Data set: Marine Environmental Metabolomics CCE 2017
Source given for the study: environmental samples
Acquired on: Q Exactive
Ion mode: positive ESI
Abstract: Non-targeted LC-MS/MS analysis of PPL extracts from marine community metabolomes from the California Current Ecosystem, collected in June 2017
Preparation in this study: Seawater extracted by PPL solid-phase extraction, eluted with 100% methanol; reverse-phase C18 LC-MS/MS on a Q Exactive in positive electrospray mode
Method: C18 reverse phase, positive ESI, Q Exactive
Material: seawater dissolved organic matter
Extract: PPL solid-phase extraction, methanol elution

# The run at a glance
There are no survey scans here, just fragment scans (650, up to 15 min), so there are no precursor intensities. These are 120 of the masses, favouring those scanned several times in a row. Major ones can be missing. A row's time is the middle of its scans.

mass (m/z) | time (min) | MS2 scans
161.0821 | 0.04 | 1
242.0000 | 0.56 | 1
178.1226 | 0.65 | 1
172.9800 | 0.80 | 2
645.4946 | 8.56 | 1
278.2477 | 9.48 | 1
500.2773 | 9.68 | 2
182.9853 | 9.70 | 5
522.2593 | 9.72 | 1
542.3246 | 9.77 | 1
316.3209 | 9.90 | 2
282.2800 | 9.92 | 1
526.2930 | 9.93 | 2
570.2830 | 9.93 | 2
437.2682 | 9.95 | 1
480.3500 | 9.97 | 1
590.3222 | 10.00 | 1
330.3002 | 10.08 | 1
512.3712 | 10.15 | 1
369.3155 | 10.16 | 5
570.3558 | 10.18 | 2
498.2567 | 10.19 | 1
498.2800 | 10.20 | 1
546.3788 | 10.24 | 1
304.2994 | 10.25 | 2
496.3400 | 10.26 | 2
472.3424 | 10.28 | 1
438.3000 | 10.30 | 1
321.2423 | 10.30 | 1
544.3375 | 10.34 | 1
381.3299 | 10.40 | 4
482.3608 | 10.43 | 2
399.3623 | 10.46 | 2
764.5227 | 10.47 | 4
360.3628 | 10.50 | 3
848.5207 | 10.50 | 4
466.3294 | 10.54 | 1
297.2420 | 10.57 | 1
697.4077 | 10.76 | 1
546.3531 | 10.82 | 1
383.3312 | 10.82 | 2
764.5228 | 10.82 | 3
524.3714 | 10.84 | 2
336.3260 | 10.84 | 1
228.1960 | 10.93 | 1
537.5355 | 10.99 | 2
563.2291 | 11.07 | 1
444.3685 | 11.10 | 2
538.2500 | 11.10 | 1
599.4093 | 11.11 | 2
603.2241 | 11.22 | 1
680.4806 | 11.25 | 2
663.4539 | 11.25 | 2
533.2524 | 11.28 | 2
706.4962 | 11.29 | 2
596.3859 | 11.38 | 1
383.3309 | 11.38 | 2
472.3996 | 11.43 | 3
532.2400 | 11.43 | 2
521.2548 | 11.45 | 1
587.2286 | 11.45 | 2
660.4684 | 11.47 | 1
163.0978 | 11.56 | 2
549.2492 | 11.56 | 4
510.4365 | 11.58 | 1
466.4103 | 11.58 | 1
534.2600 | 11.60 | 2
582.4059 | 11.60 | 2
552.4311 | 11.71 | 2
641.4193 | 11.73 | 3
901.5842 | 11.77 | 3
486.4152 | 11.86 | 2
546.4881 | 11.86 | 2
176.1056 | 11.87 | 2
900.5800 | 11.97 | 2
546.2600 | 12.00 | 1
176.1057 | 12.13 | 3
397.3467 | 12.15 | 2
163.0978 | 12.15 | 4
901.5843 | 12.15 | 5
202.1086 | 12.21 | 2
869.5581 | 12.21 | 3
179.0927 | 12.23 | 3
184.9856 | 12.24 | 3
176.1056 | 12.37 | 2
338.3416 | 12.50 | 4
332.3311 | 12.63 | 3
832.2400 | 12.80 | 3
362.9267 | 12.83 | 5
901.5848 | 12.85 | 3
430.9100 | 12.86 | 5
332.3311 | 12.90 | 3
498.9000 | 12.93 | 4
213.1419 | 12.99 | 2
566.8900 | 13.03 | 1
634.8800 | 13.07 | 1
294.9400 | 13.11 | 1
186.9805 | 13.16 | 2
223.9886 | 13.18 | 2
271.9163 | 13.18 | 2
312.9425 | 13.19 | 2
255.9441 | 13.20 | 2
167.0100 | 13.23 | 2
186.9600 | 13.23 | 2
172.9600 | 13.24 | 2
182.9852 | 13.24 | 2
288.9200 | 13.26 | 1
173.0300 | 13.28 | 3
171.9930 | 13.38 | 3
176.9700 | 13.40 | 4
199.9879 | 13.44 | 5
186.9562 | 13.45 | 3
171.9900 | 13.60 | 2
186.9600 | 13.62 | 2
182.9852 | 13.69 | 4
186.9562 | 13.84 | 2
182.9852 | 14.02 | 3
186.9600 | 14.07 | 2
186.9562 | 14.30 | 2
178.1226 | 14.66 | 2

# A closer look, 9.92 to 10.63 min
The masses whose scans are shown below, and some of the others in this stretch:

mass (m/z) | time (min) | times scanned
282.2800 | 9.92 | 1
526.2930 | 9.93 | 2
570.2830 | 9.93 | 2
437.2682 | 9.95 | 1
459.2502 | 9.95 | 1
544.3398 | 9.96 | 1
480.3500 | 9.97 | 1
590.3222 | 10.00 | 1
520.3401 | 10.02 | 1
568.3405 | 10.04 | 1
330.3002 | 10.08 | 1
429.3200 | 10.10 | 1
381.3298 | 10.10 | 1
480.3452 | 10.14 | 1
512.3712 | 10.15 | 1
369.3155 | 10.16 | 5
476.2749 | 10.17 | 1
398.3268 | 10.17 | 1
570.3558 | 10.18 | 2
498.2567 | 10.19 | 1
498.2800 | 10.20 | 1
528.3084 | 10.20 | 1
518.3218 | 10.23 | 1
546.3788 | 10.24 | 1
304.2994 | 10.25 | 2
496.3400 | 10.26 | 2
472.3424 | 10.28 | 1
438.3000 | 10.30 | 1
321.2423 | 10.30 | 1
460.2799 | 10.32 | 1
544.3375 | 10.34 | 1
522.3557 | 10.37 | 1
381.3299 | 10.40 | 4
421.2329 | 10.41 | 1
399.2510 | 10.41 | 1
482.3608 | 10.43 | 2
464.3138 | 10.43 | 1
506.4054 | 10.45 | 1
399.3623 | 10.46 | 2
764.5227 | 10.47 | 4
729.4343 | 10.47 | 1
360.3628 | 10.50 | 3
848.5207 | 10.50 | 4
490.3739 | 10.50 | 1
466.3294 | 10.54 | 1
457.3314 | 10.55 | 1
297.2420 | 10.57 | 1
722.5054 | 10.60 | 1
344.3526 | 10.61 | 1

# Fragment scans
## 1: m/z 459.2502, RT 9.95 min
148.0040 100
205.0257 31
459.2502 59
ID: Ion C20H40N2NaO6S+, likely [M+Na]+ of C20H40N2O6S; structure open. (p = 0.90) Class: Carboxylic acids and derivatives. Another ion of the same compound would help confirm this.

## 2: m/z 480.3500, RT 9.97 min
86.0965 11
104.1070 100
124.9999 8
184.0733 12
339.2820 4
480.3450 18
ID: By mass alone: 104.1070 C5H14NO+, 86.0965 C5H12N+. No formula scored well. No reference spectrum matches.

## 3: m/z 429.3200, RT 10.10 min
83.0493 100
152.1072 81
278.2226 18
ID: By mass alone: 152.1072 C9H14NO+, 83.0493 C5H7O+. No formula scored well. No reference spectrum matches.

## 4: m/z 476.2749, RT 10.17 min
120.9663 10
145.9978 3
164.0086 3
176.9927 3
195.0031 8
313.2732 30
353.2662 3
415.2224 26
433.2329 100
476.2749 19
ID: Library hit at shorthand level: LPE 16:0 | C21H44NO7P | [M+Na]+. Branching and the place of the chain on the backbone are not determined.
Assigned peaks:
  m/z 145.9978 C2H6NNaO3P+
  m/z 164.0086 C2H8NNaO4P+
  m/z 176.9927 C3H7NaO5P+
  m/z 195.0031 C3H9NaO6P+
  m/z 313.2732 C19H37O3+
  m/z 353.2662 C19H38NaO4+
  m/z 415.2224 C19H37NaO6P+ loss of C2H7NO
  m/z 433.2329 C19H39NaO7P+ loss of C2H5N
  m/z 476.2749 C21H44NNaO7P+ precursor

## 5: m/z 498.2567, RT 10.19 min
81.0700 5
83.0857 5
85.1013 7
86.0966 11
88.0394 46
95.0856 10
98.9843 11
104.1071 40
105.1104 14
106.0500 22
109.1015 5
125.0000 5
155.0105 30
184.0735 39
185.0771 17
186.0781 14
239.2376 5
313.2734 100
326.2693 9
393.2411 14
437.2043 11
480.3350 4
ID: Appears at about the same time as scan 4, and the two masses fit one molecule, C21H44NO7P, as [M+Na]+ there and [M+2Na-H]+ here. Going by this scan only: By mass alone: 106.0500 C3H8NO3+, 104.1071 C5H14NO+, 95.0856 C7H11+, 88.0394 C3H6NO2+, 86.0966 C5H12N+, 85.1013 C6H13+, 83.0857 C6H11+, 81.0700 C6H9+. No formula scored well. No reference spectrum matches.

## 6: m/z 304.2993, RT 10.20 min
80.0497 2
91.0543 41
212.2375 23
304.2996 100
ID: The ion is C21H38N+. (p = 0.92).
Assigned peaks:
  m/z 91.0543 C7H7+
  m/z 212.2375 C14H30N+ loss of C7H8
  m/z 304.2996 C21H38N+ precursor

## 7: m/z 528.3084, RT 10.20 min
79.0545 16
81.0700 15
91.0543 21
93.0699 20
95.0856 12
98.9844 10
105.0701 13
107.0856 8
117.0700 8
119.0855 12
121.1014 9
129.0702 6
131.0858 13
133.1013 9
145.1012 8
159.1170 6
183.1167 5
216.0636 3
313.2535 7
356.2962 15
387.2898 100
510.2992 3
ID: Lipid: LPE 22:5 (C27H46NO7P, [M+H]+). Double-bond position and branching are not determined.
Assigned peaks:
  m/z 79.0545 C6H7+
  m/z 81.0700 C6H9+
  m/z 91.0543 C7H7+
  m/z 93.0699 C7H9+
  m/z 95.0856 C7H11+
  m/z 98.9844 H4O4P+
  m/z 105.0701 C8H9+
  m/z 107.0856 C8H11+
  m/z 117.0700 C9H9+
  m/z 119.0855 C9H11+
  m/z 121.1014 C9H13+
  m/z 129.0702 C10H9+
  m/z 131.0858 C10H11+
  m/z 133.1013 C10H13+
  m/z 145.1012 C11H13+
  m/z 159.1170 C12H15+
  m/z 183.1167 C14H15+
  m/z 313.2535 C22H33O+
  m/z 356.2962 C24H38NO+
  m/z 387.2898 C25H39O3+

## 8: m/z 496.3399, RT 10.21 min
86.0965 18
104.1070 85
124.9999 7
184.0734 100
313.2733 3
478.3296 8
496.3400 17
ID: Lipid: LPC 16:0 (C24H50NO7P, [M+H]+). Branching and the place of the chain on the backbone are not determined.
Assigned peaks:
  m/z 86.0965 C5H12N+
  m/z 104.1070 C5H14NO+
  m/z 124.9999 C2H6O4P+
  m/z 184.0734 C5H15NO4P+
  m/z 478.3296 C24H49NO6P+ loss of H2O
  m/z 496.3400 C24H51NO7P+ precursor

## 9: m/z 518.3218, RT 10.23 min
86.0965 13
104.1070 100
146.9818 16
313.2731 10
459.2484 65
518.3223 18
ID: Elutes with scan 8, and together they fit one molecule, C24H50NO7P, as [M+H]+ there and [M+Na]+ here. Lipid LPC 16:0 (C24H50NO7P, [M+Na]+), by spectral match.
Assigned peaks:
  m/z 86.0965 C5H12N+
  m/z 104.1070 C5H14NO+
  m/z 146.9818 C2H5NaO4P+
  m/z 313.2731 C19H37O3+
  m/z 459.2484 C21H41NaO7P+ loss of C3H9N
  m/z 518.3223 C24H50NNaO7P+ precursor

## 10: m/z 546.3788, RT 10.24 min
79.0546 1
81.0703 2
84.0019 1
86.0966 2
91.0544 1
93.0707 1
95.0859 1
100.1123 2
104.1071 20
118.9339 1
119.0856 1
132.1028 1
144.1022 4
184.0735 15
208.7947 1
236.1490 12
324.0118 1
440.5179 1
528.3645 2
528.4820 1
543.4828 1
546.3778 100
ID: [M+H]+ of LDGTS 22:6, C32H51NO6 (rule-based lipid annotation). The chain is known only by its carbons and double bonds.
Assigned peaks:
  m/z 79.0546 C6H7+
  m/z 81.0703 C6H9+
  m/z 91.0544 C7H7+
  m/z 93.0707 C7H9+
  m/z 95.0859 C7H11+
  m/z 100.1123 C6H14N+
  m/z 119.0856 C9H11+
  m/z 132.1028 C6H14NO2+
  m/z 144.1022 C7H14NO2+
  m/z 236.1490 C10H22NO5+
  m/z 546.3778 C32H52NO6+ precursor

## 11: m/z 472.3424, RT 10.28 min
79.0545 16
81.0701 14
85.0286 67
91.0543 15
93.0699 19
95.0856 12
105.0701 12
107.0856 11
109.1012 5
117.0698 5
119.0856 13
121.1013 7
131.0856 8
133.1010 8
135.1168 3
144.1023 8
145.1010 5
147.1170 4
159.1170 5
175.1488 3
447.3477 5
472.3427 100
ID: The ion is C29H46NO4+. (p = 1.00).
Assigned peaks:
  m/z 79.0545 C6H7+
  m/z 81.0701 C6H9+
  m/z 85.0286 C4H5O2+
  m/z 91.0543 C7H7+
  m/z 93.0699 C7H9+
  m/z 95.0856 C7H11+
  m/z 105.0701 C8H9+
  m/z 107.0856 C8H11+
  m/z 109.1012 C8H13+
  m/z 117.0698 C9H9+
  m/z 119.0856 C9H11+
  m/z 121.1013 C9H13+
  m/z 131.0856 C10H11+
  m/z 133.1010 C10H13+
  m/z 135.1168 C10H15+
  m/z 144.1023 C7H14NO2+
  m/z 145.1010 C11H13+
  m/z 147.1170 C11H15+
  m/z 159.1170 C12H15+
  m/z 175.1488 C13H19+
  m/z 472.3427 C29H46NO4+ precursor

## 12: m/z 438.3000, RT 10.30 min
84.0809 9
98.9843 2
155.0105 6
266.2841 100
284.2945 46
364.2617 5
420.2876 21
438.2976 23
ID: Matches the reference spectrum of LPE O-16:1: C21H44NO6P, ion [M+H]+.
Assigned peaks:
  m/z 84.0809 C5H10N+
  m/z 98.9843 H4O4P+
  m/z 155.0105 C3H8O5P+
  m/z 266.2841 C18H36N+
  m/z 284.2945 C18H38NO+
  m/z 364.2617 C18H39NO4P+ loss of C3H6O2
  m/z 420.2876 C21H43NO5P+ loss of H2O
  m/z 438.2976 C21H45NO6P+ precursor

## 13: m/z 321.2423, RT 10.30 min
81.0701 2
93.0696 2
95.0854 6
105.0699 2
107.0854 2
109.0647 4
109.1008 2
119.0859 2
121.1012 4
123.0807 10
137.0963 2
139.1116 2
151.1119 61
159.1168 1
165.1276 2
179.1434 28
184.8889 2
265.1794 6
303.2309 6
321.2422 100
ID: The ion is C20H33O3+. (p = 1.00).
Assigned peaks:
  m/z 95.0854 C7H11+
  m/z 109.0647 C7H9O+
  m/z 121.1012 C9H13+
  m/z 123.0807 C8H11O+
  m/z 151.1119 C10H15O+
  m/z 179.1434 C12H19O+
  m/z 265.1794 C16H25O3+ loss of C4H8
  m/z 321.2422 C20H33O3+ precursor

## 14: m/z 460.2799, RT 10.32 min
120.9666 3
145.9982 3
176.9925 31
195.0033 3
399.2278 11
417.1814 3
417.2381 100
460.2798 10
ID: Tentatively the lipid LPE O-16:1 (C21H44NO6P, [M+Na]+). (p = 0.54).
Assigned peaks:
  m/z 176.9925 C3H7NaO5P+
  m/z 399.2278 C19H37NaO5P+ loss of C2H7NO
  m/z 417.2381 C19H39NaO6P+ loss of C2H5N
  m/z 460.2798 C21H44NNaO6P+ precursor

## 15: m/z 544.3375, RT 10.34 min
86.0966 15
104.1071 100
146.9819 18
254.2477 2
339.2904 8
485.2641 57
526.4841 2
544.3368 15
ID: LPC 18:1, C26H52NO7P, [M+Na]+ (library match).
Assigned peaks:
  m/z 86.0966 C5H12N+
  m/z 104.1071 C5H14NO+
  m/z 146.9819 C2H5NaO4P+
  m/z 339.2904 C21H39O3+
  m/z 485.2641 C23H43NaO7P+ loss of C3H9N
  m/z 544.3368 C26H52NNaO7P+ precursor

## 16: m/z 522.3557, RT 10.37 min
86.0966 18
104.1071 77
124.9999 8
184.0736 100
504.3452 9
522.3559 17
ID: Appears at about the same time as scan 15, and together they fit one molecule, C26H52NO7P, as [M+Na]+ there and [M+H]+ here. [M+H]+ of LPC 18:1, C26H52NO7P (rule-based lipid annotation).
Assigned peaks:
  m/z 86.0966 C5H12N+
  m/z 104.1071 C5H14NO+
  m/z 124.9999 C2H6O4P+
  m/z 184.0736 C5H15NO4P+
  m/z 504.3452 C26H51NO6P+ loss of H2O
  m/z 522.3559 C26H53NO7P+ precursor

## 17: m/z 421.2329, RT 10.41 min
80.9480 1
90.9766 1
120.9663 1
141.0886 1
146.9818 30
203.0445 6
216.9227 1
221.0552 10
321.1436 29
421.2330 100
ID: Ion C18H39NaO7P+, likely [M+Na]+ of C18H39O7P; structure open. (p = 1.00). Class: Organic phosphoric acids and derivatives.
Possible structures for C18H39O7P [M+Na]+ (probability):
  Tri(butoxyethyl)phosphate, CCCCOCCOP(=O)(OCCOCCCC)OCCOCCCC: 17%
  something else: 83%
Assigned peaks:
  m/z 141.0886 C6H14NaO2+
  m/z 146.9818 C2H5NaO4P+
  m/z 203.0445 C6H13NaO4P+
  m/z 221.0552 C6H15NaO5P+
  m/z 321.1436 C12H27NaO6P+
  m/z 421.2330 C18H39NaO7P+ precursor

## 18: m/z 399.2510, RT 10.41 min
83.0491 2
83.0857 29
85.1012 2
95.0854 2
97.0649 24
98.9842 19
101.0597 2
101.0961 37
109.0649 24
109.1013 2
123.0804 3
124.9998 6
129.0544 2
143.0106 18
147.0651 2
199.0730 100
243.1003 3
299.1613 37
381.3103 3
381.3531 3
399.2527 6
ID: Appears at about the same time as scan 17, and together they fit one molecule, C18H39O7P, as [M+Na]+ there and [M+H]+ here. C18H39O7P, [M+H]+: Tri(butoxyethyl)phosphate or an isomer (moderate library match). CCCCOCCOP(=O)(OCCOCCCC)OCCOCCCC.
Assigned peaks:
  m/z 83.0857 C6H11+
  m/z 98.9842 H4O4P+
  m/z 101.0961 C6H13O+
  m/z 124.9998 C2H6O4P+
  m/z 143.0106 C2H8O5P+
  m/z 199.0730 C6H16O5P+
  m/z 243.1003 C8H20O6P+
  m/z 299.1613 C12H28O6P+
  m/z 399.2527 C18H40O7P+ precursor

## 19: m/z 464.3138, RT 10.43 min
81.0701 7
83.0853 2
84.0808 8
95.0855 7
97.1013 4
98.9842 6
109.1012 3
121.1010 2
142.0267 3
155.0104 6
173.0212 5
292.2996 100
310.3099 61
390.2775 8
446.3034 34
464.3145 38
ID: Ion C23H47NO6P+, likely [M+H]+ of C23H46NO6P; structure open. (p = 0.96).
Possible structures for C23H46NO6P [M+H]+ (probability):
  CCCCCC=CCC=CCCCCCCCCNCCOP(=O)(O)OCC(O)CO (in silico): 13%
  something else: 87%
Assigned peaks:
  m/z 81.0701 C6H9+
  m/z 84.0808 C5H10N+
  m/z 95.0855 C7H11+
  m/z 98.9842 H4O4P+
  m/z 155.0104 C3H8O5P+
  m/z 173.0212 C3H10O6P+
  m/z 292.2996 C20H38N+
  m/z 310.3099 C20H40NO+
  m/z 390.2775 C20H41NO4P+ loss of C3H6O2
  m/z 446.3034 C23H45NO5P+ loss of H2O
  m/z 464.3145 C23H47NO6P+ precursor

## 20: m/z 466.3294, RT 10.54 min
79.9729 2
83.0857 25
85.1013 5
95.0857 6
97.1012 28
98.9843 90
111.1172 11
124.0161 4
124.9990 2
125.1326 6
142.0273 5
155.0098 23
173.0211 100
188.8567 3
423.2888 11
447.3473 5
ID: The ion is C23H49NO6P+. (p = 1.00).
Assigned peaks:
  m/z 83.0857 C6H11+
  m/z 85.1013 C6H13+
  m/z 95.0857 C7H11+
  m/z 97.1012 C7H13+
  m/z 98.9843 H4O4P+
  m/z 111.1172 C8H15+
  m/z 125.1326 C9H17+
  m/z 142.0273 C2H9NO4P+
  m/z 155.0098 C3H8O5P+
  m/z 173.0211 C3H10O6P+
  m/z 423.2888 C21H44O6P+ loss of C2H5N

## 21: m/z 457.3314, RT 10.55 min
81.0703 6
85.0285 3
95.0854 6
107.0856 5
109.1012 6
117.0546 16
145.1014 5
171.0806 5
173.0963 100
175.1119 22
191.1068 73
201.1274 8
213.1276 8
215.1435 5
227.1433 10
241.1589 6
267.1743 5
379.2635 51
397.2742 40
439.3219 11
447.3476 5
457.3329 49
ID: The ion is C29H45O4+. (p = 0.99). Class: Steroids and steroid derivatives.
Assigned peaks:
  m/z 81.0703 C6H9+
  m/z 95.0854 C7H11+
  m/z 107.0856 C8H11+
  m/z 109.1012 C8H13+
  m/z 117.0546 C5H9O3+
  m/z 145.1014 C11H13+
  m/z 171.0806 C12H11O+
  m/z 173.0963 C12H13O+
  m/z 175.1119 C12H15O+
  m/z 191.1068 C12H15O2+
  m/z 201.1274 C14H17O+
  m/z 213.1276 C15H17O+
  m/z 215.1435 C15H19O+
  m/z 227.1433 C16H19O+
  m/z 241.1589 C17H21O+
  m/z 267.1743 C19H23O+
  m/z 379.2635 C26H35O2+
  m/z 397.2742 C26H37O3+ loss of C3H8O
  m/z 439.3219 C29H43O3+ loss of H2O
  m/z 457.3329 C29H45O4+ precursor

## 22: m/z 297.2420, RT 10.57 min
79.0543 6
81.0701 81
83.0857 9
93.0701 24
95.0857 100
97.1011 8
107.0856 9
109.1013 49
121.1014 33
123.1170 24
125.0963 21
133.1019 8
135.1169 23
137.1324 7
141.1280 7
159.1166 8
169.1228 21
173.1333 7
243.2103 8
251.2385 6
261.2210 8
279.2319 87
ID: The ion is C18H33O3+. (p = 1.00).
Assigned peaks:
  m/z 79.0543 C6H7+
  m/z 81.0701 C6H9+
  m/z 83.0857 C6H11+
  m/z 93.0701 C7H9+
  m/z 95.0857 C7H11+
  m/z 97.1011 C7H13+
  m/z 107.0856 C8H11+
  m/z 109.1013 C8H13+
  m/z 121.1014 C9H13+
  m/z 123.1170 C9H15+
  m/z 125.0963 C8H13O+
  m/z 133.1019 C10H13+
  m/z 135.1169 C10H15+
  m/z 137.1324 C10H17+
  m/z 141.1280 C9H17O+
  m/z 159.1166 C12H15+
  m/z 169.1228 C10H17O2+
  m/z 243.2103 C18H27+ loss of 3 H2O
  m/z 261.2210 C18H29O+ loss of 2 H2O
  m/z 279.2319 C18H31O2+ loss of H2O

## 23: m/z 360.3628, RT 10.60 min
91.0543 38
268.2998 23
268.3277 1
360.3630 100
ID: Tentatively Cetalkonium, CCCCCCCCCCCCCCCC[N+](C)(C)Cc1ccccc1 or a related isomer (C25H46N, [M]+). (p = 0.66).
Assigned peaks:
  m/z 91.0543 C7H7+
  m/z 268.2998 C18H38N+ loss of C7H8
  m/z 360.3630 C25H46N+ precursor

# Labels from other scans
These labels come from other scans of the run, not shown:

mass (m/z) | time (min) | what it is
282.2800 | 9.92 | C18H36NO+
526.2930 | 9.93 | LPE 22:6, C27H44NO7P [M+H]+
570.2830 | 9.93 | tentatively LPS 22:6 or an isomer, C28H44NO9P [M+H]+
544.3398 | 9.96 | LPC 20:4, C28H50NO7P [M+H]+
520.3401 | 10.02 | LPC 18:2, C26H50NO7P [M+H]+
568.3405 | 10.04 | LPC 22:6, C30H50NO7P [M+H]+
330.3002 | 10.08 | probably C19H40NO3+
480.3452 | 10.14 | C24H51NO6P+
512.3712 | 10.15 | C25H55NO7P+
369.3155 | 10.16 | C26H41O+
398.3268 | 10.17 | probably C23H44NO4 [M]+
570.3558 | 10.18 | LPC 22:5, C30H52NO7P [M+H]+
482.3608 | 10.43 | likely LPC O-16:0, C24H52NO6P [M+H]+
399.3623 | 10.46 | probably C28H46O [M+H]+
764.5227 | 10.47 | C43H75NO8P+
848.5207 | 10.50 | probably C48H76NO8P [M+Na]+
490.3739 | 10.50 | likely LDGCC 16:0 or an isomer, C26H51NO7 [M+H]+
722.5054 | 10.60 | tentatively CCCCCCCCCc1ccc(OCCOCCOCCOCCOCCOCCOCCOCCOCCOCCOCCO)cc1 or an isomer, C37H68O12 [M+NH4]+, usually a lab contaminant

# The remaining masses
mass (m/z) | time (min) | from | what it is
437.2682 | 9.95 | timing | probably [M+H]+ of the molecule that gives 459.2502 (C20H40N2O6S)
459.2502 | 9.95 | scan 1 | probably C20H40N2O6S [M+Na]+
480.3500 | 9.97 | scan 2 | no label
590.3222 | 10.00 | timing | probably [M+Na]+ of the molecule that gives 568.3405 (LPC 22:6)
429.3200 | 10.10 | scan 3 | no label
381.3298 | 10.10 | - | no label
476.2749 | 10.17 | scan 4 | putatively LPE 16:0, C21H44NO7P [M+Na]+
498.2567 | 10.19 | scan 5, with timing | probably [M+2Na-H]+ of the molecule that gives 476.2749 (putatively LPE 16:0)
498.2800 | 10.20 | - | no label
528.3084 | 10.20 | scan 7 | LPE 22:5, C27H46NO7P [M+H]+
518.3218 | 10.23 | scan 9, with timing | probably [M+Na]+ of the molecule that gives 496.3400 (LPC 16:0)
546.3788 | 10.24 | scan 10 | LDGTS 22:6, C32H51NO6 [M+H]+
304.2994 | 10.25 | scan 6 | C21H38N+
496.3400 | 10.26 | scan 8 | LPC 16:0, C24H50NO7P [M+H]+
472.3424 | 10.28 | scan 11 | C29H46NO4+
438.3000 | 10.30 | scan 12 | putatively LPE O-16:1, C21H44NO6P [M+H]+
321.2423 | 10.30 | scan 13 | C20H33O3+
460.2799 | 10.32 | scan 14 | tentatively LPE O-16:1, C21H44NO6P [M+Na]+
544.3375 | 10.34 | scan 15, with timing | probably [M+Na]+ of the molecule that gives 522.3557 (LPC 18:1)
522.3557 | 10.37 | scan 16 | LPC 18:1, C26H52NO7P [M+H]+
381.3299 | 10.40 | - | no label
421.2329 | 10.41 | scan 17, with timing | probably [M+Na]+ of the molecule that gives 399.2510 (tentatively Tri(butoxyethyl)phosphate or an isomer), usually a lab contaminant
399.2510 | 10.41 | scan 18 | tentatively Tri(butoxyethyl)phosphate or an isomer, C18H39O7P [M+H]+, usually a lab contaminant
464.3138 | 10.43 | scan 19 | probably C23H46NO6P [M+H]+
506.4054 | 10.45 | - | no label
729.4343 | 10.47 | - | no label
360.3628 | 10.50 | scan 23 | tentatively Cetalkonium or an isomer, C25H46N [M]+, usually a lab contaminant
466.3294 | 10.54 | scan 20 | C23H49NO6P+
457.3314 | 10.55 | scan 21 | C29H45O4+
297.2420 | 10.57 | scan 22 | C18H33O3+
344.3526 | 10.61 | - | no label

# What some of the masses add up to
- At 9.95 min, 2 masses probably come from one molecule, C20H40N2O6S: 459.2502 [M+Na]+ and 437.2682 [M+H]+.
- At 10.04 min, 2 masses probably come from one molecule, LPC 22:6 (C30H50NO7P): 568.3405 [M+H]+ and 590.3222 [M+Na]+.
- At 10.17 min, 2 masses probably come from one molecule, putatively LPE 16:0 (C21H44NO7P): 476.2749 [M+Na]+ and 498.2567 [M+2Na-H]+.
- At 10.26 min, 2 masses probably come from one molecule, LPC 16:0 (C24H50NO7P): 496.3400 [M+H]+ and 518.3218 [M+Na]+.
- At 10.37 min, 2 masses probably come from one molecule, LPC 18:1 (C26H52NO7P): 522.3557 [M+H]+ and 544.3375 [M+Na]+.
- At 10.41 min, 2 masses probably come from one molecule, tentatively Tri(butoxyethyl)phosphate or an isomer (C18H39O7P), usually a lab contaminant: 399.2510 [M+H]+ and 421.2329 [M+Na]+.